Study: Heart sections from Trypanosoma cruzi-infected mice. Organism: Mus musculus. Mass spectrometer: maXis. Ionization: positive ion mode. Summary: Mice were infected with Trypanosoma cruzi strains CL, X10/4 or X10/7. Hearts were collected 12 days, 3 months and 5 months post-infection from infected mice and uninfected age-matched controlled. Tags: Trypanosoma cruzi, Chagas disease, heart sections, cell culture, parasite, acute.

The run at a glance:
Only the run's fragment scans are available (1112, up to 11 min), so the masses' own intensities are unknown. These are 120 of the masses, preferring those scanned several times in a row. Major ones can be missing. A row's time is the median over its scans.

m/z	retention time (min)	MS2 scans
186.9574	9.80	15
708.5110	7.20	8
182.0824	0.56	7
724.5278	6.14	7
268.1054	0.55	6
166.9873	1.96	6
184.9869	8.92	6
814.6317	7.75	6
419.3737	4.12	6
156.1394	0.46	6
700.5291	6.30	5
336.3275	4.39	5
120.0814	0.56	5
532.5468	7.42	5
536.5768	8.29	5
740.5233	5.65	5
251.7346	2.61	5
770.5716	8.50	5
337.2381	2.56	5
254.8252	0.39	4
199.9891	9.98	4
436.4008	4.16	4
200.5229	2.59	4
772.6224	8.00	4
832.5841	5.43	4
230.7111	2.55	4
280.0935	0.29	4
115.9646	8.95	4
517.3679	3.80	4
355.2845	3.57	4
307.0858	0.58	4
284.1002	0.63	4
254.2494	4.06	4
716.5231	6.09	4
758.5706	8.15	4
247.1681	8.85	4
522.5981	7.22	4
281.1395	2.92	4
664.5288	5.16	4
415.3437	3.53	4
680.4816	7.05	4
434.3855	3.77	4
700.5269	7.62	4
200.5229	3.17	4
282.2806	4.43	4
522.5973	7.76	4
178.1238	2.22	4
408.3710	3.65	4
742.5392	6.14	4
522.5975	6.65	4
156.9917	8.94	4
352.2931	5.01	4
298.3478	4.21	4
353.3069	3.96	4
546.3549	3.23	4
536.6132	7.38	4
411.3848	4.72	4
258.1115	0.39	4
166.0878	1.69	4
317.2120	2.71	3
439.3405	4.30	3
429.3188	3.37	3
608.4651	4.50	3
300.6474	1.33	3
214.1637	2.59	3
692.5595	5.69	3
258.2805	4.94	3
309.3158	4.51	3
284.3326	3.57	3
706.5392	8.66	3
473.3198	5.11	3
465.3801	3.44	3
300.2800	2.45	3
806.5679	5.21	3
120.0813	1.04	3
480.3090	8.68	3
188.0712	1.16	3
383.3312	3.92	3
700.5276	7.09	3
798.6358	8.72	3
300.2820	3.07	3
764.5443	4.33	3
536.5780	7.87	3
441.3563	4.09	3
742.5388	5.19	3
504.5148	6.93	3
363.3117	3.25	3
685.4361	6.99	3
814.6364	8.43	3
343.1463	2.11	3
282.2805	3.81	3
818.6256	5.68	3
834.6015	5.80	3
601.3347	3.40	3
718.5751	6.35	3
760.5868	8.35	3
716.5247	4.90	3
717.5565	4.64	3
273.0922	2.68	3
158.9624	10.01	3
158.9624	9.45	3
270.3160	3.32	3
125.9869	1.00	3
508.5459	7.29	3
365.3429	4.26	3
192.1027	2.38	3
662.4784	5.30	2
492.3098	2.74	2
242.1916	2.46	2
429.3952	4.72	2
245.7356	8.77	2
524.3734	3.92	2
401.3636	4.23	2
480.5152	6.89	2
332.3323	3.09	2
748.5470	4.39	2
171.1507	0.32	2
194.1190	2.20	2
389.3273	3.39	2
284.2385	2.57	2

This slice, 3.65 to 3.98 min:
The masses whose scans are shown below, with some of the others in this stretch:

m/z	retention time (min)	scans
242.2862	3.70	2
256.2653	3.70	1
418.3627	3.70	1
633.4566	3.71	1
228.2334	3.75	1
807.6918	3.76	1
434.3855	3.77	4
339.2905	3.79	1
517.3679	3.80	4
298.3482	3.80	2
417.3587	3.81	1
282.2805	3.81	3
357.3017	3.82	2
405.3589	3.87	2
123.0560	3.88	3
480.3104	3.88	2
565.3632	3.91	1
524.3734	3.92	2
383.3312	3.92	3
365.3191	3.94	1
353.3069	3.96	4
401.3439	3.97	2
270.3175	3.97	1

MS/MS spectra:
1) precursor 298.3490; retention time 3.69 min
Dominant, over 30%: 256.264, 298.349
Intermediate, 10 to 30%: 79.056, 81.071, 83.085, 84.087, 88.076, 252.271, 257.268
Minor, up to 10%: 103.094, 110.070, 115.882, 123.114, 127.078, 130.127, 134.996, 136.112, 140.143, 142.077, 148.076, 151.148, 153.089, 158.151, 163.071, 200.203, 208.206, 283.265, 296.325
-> Tentative composition C20H44N+. A better scan would help confirm this.

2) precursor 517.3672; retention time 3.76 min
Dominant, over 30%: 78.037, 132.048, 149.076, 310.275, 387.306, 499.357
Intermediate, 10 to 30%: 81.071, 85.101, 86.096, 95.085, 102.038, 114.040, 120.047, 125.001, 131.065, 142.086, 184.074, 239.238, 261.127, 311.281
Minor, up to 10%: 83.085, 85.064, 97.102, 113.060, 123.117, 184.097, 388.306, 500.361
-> Ion C27H53N2O5S+, likely [M+H]+ of C27H52N2O5S; structure open. (p = 0.94). Likely class: Fatty Acyls.
Possible structures for C27H52N2O5S [M+H]+ (probability):
  CCCCCCCCCCCCCCCC(=O)SCCNC(=O)CCNC(=O)C(O)C(C)(C)CO (in silico) 14%
  CC(C)CCCCCCCCCCCCC(=O)SCCNC(=O)CCNC(=O)C(O)C(C)(C)CO (in silico) 3%
  none of these 83%
Peak assignments:
  m/z 78.037 C2H8NS+
  m/z 81.071 C6H9+
  m/z 83.085 C6H11+
  m/z 85.064 C5H9O+
  m/z 85.101 C6H13+
  m/z 86.096 C5H12N+
  m/z 95.085 C7H11+
  m/z 97.102 C7H13+
  m/z 102.038 C4H8NS+
  m/z 113.060 C6H9O2+
  m/z 120.047 C4H10NOS+
  m/z 123.117 C9H15+
  m/z 131.065 C5H11N2S+
  m/z 132.048 C5H10NOS+
  m/z 142.086 C7H12NO2+
  m/z 149.076 C5H13N2OS+
  m/z 184.097 C9H14NO3+
  m/z 239.238 C16H31O+
  m/z 310.275 C19H36NO2+
  m/z 499.357 C27H51N2O4S+ (H2O lost)

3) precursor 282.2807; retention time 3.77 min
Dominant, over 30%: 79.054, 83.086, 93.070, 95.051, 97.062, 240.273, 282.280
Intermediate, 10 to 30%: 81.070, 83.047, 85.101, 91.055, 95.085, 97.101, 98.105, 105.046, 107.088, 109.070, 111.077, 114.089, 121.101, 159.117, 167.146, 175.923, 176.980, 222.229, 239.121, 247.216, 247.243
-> Tentative composition C18H36NO+.

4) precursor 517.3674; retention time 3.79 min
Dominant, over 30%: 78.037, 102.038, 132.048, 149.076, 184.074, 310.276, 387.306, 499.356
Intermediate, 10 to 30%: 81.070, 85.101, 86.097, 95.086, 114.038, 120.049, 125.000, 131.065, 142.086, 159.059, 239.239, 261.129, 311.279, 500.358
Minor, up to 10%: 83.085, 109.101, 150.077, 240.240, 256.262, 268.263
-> Losses from the precursor: H2O to 499.356. Tentative formulas, best first: C27H53N2O5S+, score 0.57. Top candidate: [M+H]+ of C27H52N2O5S. If C27H53N2O5S+: fragments: 499.356 C27H51N2O4S+, 310.276 C19H36NO2+, 268.263 C17H34NO+, 256.262 C16H34NO+, 239.239 C16H31O+, 159.059 C6H11N2OS+, 149.076 C5H13N2OS+, 142.086 C7H12NO2+, 132.048 C5H10NOS+, 131.065 C5H11N2S+, 120.049 C4H10NOS+, 114.038 C5H8NS+, 109.101 C8H13+, 102.038 C4H8NS+, 95.086 C7H11+, 86.097 C5H12N+, 85.101 C6H13+, 83.085 C6H11+, 81.070 C6H9+, 78.037 C2H8NS+.

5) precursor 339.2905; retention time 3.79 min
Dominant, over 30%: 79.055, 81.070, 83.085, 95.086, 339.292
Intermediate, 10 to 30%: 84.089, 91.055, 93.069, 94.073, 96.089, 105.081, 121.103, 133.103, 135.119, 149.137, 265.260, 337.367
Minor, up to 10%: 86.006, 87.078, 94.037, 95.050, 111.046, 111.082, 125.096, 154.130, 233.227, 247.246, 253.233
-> Ion formula C21H39O3+; adduct and structure open. (p = 0.98).
Peak assignments:
  m/z 79.055 C6H7+
  m/z 81.070 C6H9+
  m/z 83.085 C6H11+
  m/z 91.055 C7H7+
  m/z 93.069 C7H9+
  m/z 95.050 C6H7O+
  m/z 95.086 C7H11+
  m/z 111.046 C6H7O2+
  m/z 111.082 C7H11O+
  m/z 121.103 C9H13+
  m/z 125.096 C8H13O+
  m/z 133.103 C10H13+
  m/z 233.227 C17H29+ (C4H10O3 lost)
  m/z 339.292 C21H39O3+ (precursor)

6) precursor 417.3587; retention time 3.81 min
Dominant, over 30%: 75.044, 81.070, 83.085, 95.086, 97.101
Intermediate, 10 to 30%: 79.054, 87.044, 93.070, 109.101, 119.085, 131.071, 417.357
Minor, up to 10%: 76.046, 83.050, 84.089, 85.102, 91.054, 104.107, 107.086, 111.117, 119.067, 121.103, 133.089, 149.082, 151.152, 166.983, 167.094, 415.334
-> [M+H]+ of C24H48O5; a weak lead is CCCCCCCCC=CCCCCCCCCOCC(O)COCC(O)CO or something close to it. (p = 0.52). Likely class: Glycerolipids.
Peak assignments:
  m/z 75.044 C3H7O2+
  m/z 79.054 C6H7+
  m/z 81.070 C6H9+
  m/z 83.050 C5H7O+
  m/z 83.085 C6H11+
  m/z 85.102 C6H13+
  m/z 87.044 C4H7O2+
  m/z 93.070 C7H9+
  m/z 95.086 C7H11+
  m/z 97.101 C7H13+
  m/z 107.086 C8H11+
  m/z 109.101 C8H13+
  m/z 111.117 C8H15+
  m/z 119.085 C9H11+
  m/z 121.103 C9H13+
  m/z 131.071 C6H11O3+
  m/z 417.357 C24H49O5+ (precursor)

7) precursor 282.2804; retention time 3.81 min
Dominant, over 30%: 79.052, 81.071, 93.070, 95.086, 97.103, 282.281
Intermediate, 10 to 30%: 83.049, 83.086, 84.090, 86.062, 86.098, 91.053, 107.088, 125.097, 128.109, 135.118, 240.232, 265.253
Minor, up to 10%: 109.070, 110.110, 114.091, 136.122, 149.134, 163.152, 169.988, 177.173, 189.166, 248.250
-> Ion formula C18H36NO+; adduct and structure open. (p = 1.00).
Peak assignments:
  m/z 81.071 C6H9+
  m/z 83.049 C5H7O+ (C13H29N lost)
  m/z 83.086 C6H11+ (C12H25NO lost)
  m/z 86.062 C4H8NO+ (C14H28 lost)
  m/z 86.098 C5H12N+ (C13H24O lost)
  m/z 93.070 C7H9+
  m/z 95.086 C7H11+ (C11H25NO lost)
  m/z 97.103 C7H13+ (C11H23NO lost)
  m/z 114.091 C6H12NO+ (C12H24 lost)
  m/z 125.097 C8H13O+ (C10H23N lost)
  m/z 135.118 C10H15+
  m/z 149.134 C11H17+
  m/z 240.232 C15H30NO+ (C3H6 lost)
  m/z 265.253 C18H33O+ (NH3 lost)
  m/z 282.281 C18H36NO+ (precursor)

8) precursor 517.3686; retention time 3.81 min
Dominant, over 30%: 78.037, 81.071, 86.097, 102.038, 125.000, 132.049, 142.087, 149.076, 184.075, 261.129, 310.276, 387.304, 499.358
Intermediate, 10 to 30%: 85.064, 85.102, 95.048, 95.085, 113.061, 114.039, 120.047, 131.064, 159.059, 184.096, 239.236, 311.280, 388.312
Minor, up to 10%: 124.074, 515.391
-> Losses from the precursor: H2O to 499.358. Tentative formulas, best first: C27H53N2O5S+, score 0.52. Top candidate: [M+H]+ of C27H52N2O5S. If C27H53N2O5S+: peaks explained: 499.358 C27H51N2O4S+, 310.276 C19H36NO2+, 239.236 C16H31O+, 184.096 C9H14NO3+, 159.059 C6H11N2OS+, 149.076 C5H13N2OS+, 142.087 C7H12NO2+, 132.049 C5H10NOS+, 131.064 C5H11N2S+, 120.047 C4H10NOS+, 114.039 C5H8NS+, 113.061 C6H9O2+, 102.038 C4H8NS+, 95.085 C7H11+, 95.048 C6H7O+, 86.097 C5H12N+, 85.102 C6H13+, 85.064 C5H9O+, 81.071 C6H9+, 78.037 C2H8NS+.

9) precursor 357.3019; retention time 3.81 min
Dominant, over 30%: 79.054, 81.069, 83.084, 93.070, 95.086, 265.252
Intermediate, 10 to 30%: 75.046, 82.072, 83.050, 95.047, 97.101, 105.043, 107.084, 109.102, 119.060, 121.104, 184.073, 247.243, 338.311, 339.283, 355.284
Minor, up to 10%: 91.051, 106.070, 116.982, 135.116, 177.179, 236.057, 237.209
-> [M+H]+ of MG 18:1, C21H40O4. (p = 0.94).
Peak assignments:
  m/z 79.054 C6H7+
  m/z 81.069 C6H9+
  m/z 83.050 C5H7O+
  m/z 83.084 C6H11+
  m/z 93.070 C7H9+
  m/z 95.086 C7H11+
  m/z 97.101 C7H13+
  m/z 107.084 C8H11+
  m/z 109.102 C8H13+
  m/z 135.116 C10H15+
  m/z 247.243 C18H31+
  m/z 265.252 C18H33O+ (C3H8O3 lost)

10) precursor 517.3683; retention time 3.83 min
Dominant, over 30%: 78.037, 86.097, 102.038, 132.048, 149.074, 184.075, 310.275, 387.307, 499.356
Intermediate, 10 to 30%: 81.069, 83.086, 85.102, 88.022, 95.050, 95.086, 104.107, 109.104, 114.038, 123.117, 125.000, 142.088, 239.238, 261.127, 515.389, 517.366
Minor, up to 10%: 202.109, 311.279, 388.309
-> Losses from the precursor: H2O to 499.356. Tentative formulas, best first: C27H53N2O5S+, score 0.52. Top candidate: [M+H]+ of C27H52N2O5S. If C27H53N2O5S+: assigned ions: 499.356 C27H51N2O4S+, 310.275 C19H36NO2+, 239.238 C16H31O+, 202.109 C9H16NO4+, 149.074 C5H13N2OS+, 142.088 C7H12NO2+, 132.048 C5H10NOS+, 123.117 C9H15+, 114.038 C5H8NS+, 104.107 C5H14NO+, 102.038 C4H8NS+, 95.086 C7H11+, 95.050 C6H7O+, 88.022 C3H6NS+, 86.097 C5H12N+, 85.102 C6H13+, 83.086 C6H11+, 81.069 C6H9+, 78.037 C2H8NS+.

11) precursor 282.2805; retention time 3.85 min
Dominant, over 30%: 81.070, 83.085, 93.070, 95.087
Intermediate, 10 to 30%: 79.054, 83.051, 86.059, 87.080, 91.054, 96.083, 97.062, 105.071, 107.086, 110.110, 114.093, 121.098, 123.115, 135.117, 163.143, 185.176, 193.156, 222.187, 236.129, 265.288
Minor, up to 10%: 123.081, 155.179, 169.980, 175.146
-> Tentative formulas, best first: C18H36NO+, score 0.68. Top candidate: [M+H]+ of C18H35NO. If C18H36NO+: assigned product ions: 155.179 C11H23+, 135.117 C10H15+, 123.081 C8H11O+, 107.086 C8H11+, 105.071 C8H9+, 95.087 C7H11+, 93.070 C7H9+, 91.054 C7H7+, 87.080 C5H11O+, 83.085 C6H11+, 83.051 C5H7O+, 81.070 C6H9+, 79.054 C6H7+.

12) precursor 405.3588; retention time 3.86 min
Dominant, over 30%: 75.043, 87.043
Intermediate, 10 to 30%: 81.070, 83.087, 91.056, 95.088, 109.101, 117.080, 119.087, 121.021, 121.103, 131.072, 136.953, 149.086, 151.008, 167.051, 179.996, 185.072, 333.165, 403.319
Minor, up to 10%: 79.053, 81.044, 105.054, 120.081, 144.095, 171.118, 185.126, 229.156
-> By mass alone: 171.118 C13H15+, 119.087 C9H11+, 105.054 C4H9O3+, 87.043 C4H7O2+, 83.087 C6H11+, 75.043 C3H7O2+. Tentative formulas, best first: C23H49O5+, score 0.44.

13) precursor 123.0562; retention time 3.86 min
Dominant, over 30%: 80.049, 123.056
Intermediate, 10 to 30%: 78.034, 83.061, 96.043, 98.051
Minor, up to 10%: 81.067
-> [M+H]+ of C6H6N2O, probably Nicotinamide, NC(=O)c1cccnc1. (p = 0.88). Likely class: Pyridines and derivatives.
Possible structures for C6H6N2O [M+H]+ (probability):
  Nicotinamide, NC(=O)c1cccnc1 88%
  none of these 12%
Peak assignments:
  m/z 78.034 C5H4N+ (CH3NO lost)
  m/z 80.049 C5H6N+ (HNCO lost)
  m/z 96.043 C5H6NO+ (HCN lost)
  m/z 123.056 C6H7N2O+ (precursor)

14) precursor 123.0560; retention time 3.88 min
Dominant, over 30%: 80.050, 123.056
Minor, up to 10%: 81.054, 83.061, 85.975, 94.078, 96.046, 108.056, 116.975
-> [M+H]+ of C6H6N2O, probably Nicotinamide, NC(=O)c1cccnc1. (p = 0.82). Likely class: Pyridines and derivatives. A better scan would help confirm this.
Possible structures for C6H6N2O [M+H]+ (probability):
  Nicotinamide, NC(=O)c1cccnc1 82%
  Isonicotinamide, NC(=O)c1ccncc1 5%
  none of these 13%
Peak assignments:
  m/z 80.050 C5H6N+ (HNCO lost)
  m/z 96.046 C5H6NO+ (HCN lost)
  m/z 123.056 C6H7N2O+ (precursor)

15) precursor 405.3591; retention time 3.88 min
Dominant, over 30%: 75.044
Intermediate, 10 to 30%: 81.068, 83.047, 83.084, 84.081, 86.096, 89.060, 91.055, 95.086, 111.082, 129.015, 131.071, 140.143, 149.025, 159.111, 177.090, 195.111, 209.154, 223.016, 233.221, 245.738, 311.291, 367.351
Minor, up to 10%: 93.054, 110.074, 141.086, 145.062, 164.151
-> By mass alone: 140.143 C9H18N+, 111.082 C7H11O+, 95.086 C7H11+, 93.054 C3H9O3+, 91.055 C7H7+, 89.060 C4H9O2+, 86.096 C5H12N+, 84.081 C5H10N+, 75.044 C3H7O2+. Often a marker: 84.081 (lysine or pipecolate immonium); isomers are possible.

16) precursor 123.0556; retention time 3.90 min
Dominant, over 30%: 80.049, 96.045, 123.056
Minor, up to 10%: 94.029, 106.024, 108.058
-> Ion C6H7N2O+, likely [M+H]+ of C6H6N2O; structure open. (p = 0.87).
Possible structures for C6H6N2O [M+H]+ (probability):
  Nicotinamide, NC(=O)c1cccnc1 8%
  Isonicotinamide, NC(=O)c1ccncc1 4%
  none of these 88%
Peak assignments:
  m/z 80.049 C5H6N+ (HNCO lost)
  m/z 94.029 C5H4NO+ (CH3N lost)
  m/z 96.045 C5H6NO+ (HCN lost)
  m/z 123.056 C6H7N2O+ (precursor)

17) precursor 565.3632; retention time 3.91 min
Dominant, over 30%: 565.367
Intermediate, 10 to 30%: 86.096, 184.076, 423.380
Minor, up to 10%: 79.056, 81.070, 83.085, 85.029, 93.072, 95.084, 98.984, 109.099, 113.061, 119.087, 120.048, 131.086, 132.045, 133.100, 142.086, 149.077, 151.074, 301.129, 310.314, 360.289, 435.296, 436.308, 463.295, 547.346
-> By mass alone: 119.087 C9H11+, 93.072 C7H9+, 86.096 C5H12N+, 83.085 C6H11+, 81.070 C6H9+, 79.056 C6H7+. Often a marker: 86.096 (leucine or isoleucine immonium); isomers are possible.

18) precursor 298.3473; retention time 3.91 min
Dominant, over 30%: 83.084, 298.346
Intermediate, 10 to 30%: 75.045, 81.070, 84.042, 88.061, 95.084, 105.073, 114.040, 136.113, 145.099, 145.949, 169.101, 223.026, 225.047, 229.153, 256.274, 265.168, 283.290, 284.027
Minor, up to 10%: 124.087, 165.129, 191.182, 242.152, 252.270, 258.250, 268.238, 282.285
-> By mass alone: 75.045 C3H7O2+.

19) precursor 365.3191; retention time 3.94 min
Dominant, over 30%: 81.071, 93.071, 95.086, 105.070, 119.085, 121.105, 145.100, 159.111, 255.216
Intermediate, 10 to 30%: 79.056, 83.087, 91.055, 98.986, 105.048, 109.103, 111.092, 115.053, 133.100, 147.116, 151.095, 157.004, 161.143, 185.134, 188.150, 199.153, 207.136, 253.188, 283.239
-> By mass alone: 95.086 C7H11+, 93.071 C7H9+, 91.055 C7H7+, 83.087 C6H11+, 81.071 C6H9+. Often a marker: 91.055 (benzyl or tropylium); isomers are possible.

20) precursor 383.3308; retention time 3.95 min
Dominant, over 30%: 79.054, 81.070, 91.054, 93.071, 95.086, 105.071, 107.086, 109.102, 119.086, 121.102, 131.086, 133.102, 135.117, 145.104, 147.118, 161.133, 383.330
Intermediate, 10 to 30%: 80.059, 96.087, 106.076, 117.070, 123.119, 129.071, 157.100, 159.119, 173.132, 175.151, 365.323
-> Ion formula C27H43O+; adduct and structure open. (p = 1.00). Likely class: Steroids and steroid derivatives.
Peak assignments:
  m/z 79.054 C6H7+
  m/z 81.070 C6H9+
  m/z 91.054 C7H7+
  m/z 93.071 C7H9+
  m/z 95.086 C7H11+
  m/z 105.071 C8H9+
  m/z 107.086 C8H11+
  m/z 109.102 C8H13+
  m/z 117.070 C9H9+
  m/z 119.086 C9H11+
  m/z 121.102 C9H13+
  m/z 123.119 C9H15+
  m/z 129.071 C10H9+
  m/z 131.086 C10H11+
  m/z 133.102 C10H13+
  m/z 135.117 C10H15+
  m/z 147.118 C11H15+
  m/z 157.100 C12H13+
  m/z 161.133 C12H17+
  m/z 173.132 C13H17+
  m/z 365.323 C27H41+ (H2O lost)
  m/z 383.330 C27H43O+ (precursor)

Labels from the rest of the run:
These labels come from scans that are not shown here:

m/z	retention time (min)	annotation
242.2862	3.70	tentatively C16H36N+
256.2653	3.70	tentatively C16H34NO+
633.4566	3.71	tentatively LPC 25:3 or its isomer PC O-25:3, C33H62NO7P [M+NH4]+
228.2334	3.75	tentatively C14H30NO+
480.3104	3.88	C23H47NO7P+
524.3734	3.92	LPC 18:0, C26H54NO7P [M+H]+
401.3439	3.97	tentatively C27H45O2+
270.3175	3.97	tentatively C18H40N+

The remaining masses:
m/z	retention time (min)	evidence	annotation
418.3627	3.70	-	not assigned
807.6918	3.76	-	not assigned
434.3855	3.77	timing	probably [M+NH4]+ of the molecule that gives 417.3587 (tentatively CCCCCCCCC=CCCCCCCCCOCC(O)COCC(O)CO or an isomer), usually a lab contaminant
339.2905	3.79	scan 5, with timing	probably [M+H-H2O]+ of the molecule that gives 357.3017 (MG 18:1)
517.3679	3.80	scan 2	probably C27H52N2O5S [M+H]+
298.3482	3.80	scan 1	tentatively C20H44N+
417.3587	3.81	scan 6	tentatively CCCCCCCCC=CCCCCCCCCOCC(O)COCC(O)CO or an isomer, C24H48O5 [M+H]+, usually a lab contaminant
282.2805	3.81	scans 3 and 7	tentatively C18H36NO+
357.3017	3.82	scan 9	MG 18:1, C21H40O4 [M+H]+
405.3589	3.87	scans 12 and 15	not assigned
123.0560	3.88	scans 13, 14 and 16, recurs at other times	likely Nicotinamide, C6H6N2O [M+H]+ (perhaps background, or a peak's tail)
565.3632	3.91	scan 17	not assigned
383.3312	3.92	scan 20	C27H43O+
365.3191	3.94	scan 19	not assigned
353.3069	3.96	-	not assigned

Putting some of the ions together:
- At 3.81 min, 2 masses probably come from one molecule, tentatively CCCCCCCCC=CCCCCCCCCOCC(O)COCC(O)CO or an isomer (C24H48O5), usually a lab contaminant: 417.3587 [M+H]+ and 434.3855 [M+NH4]+.
- At 3.82 min, 2 masses probably come from one molecule, MG 18:1 (C21H40O4): 357.3017 [M+H]+ and 339.2905 [M+H-H2O]+.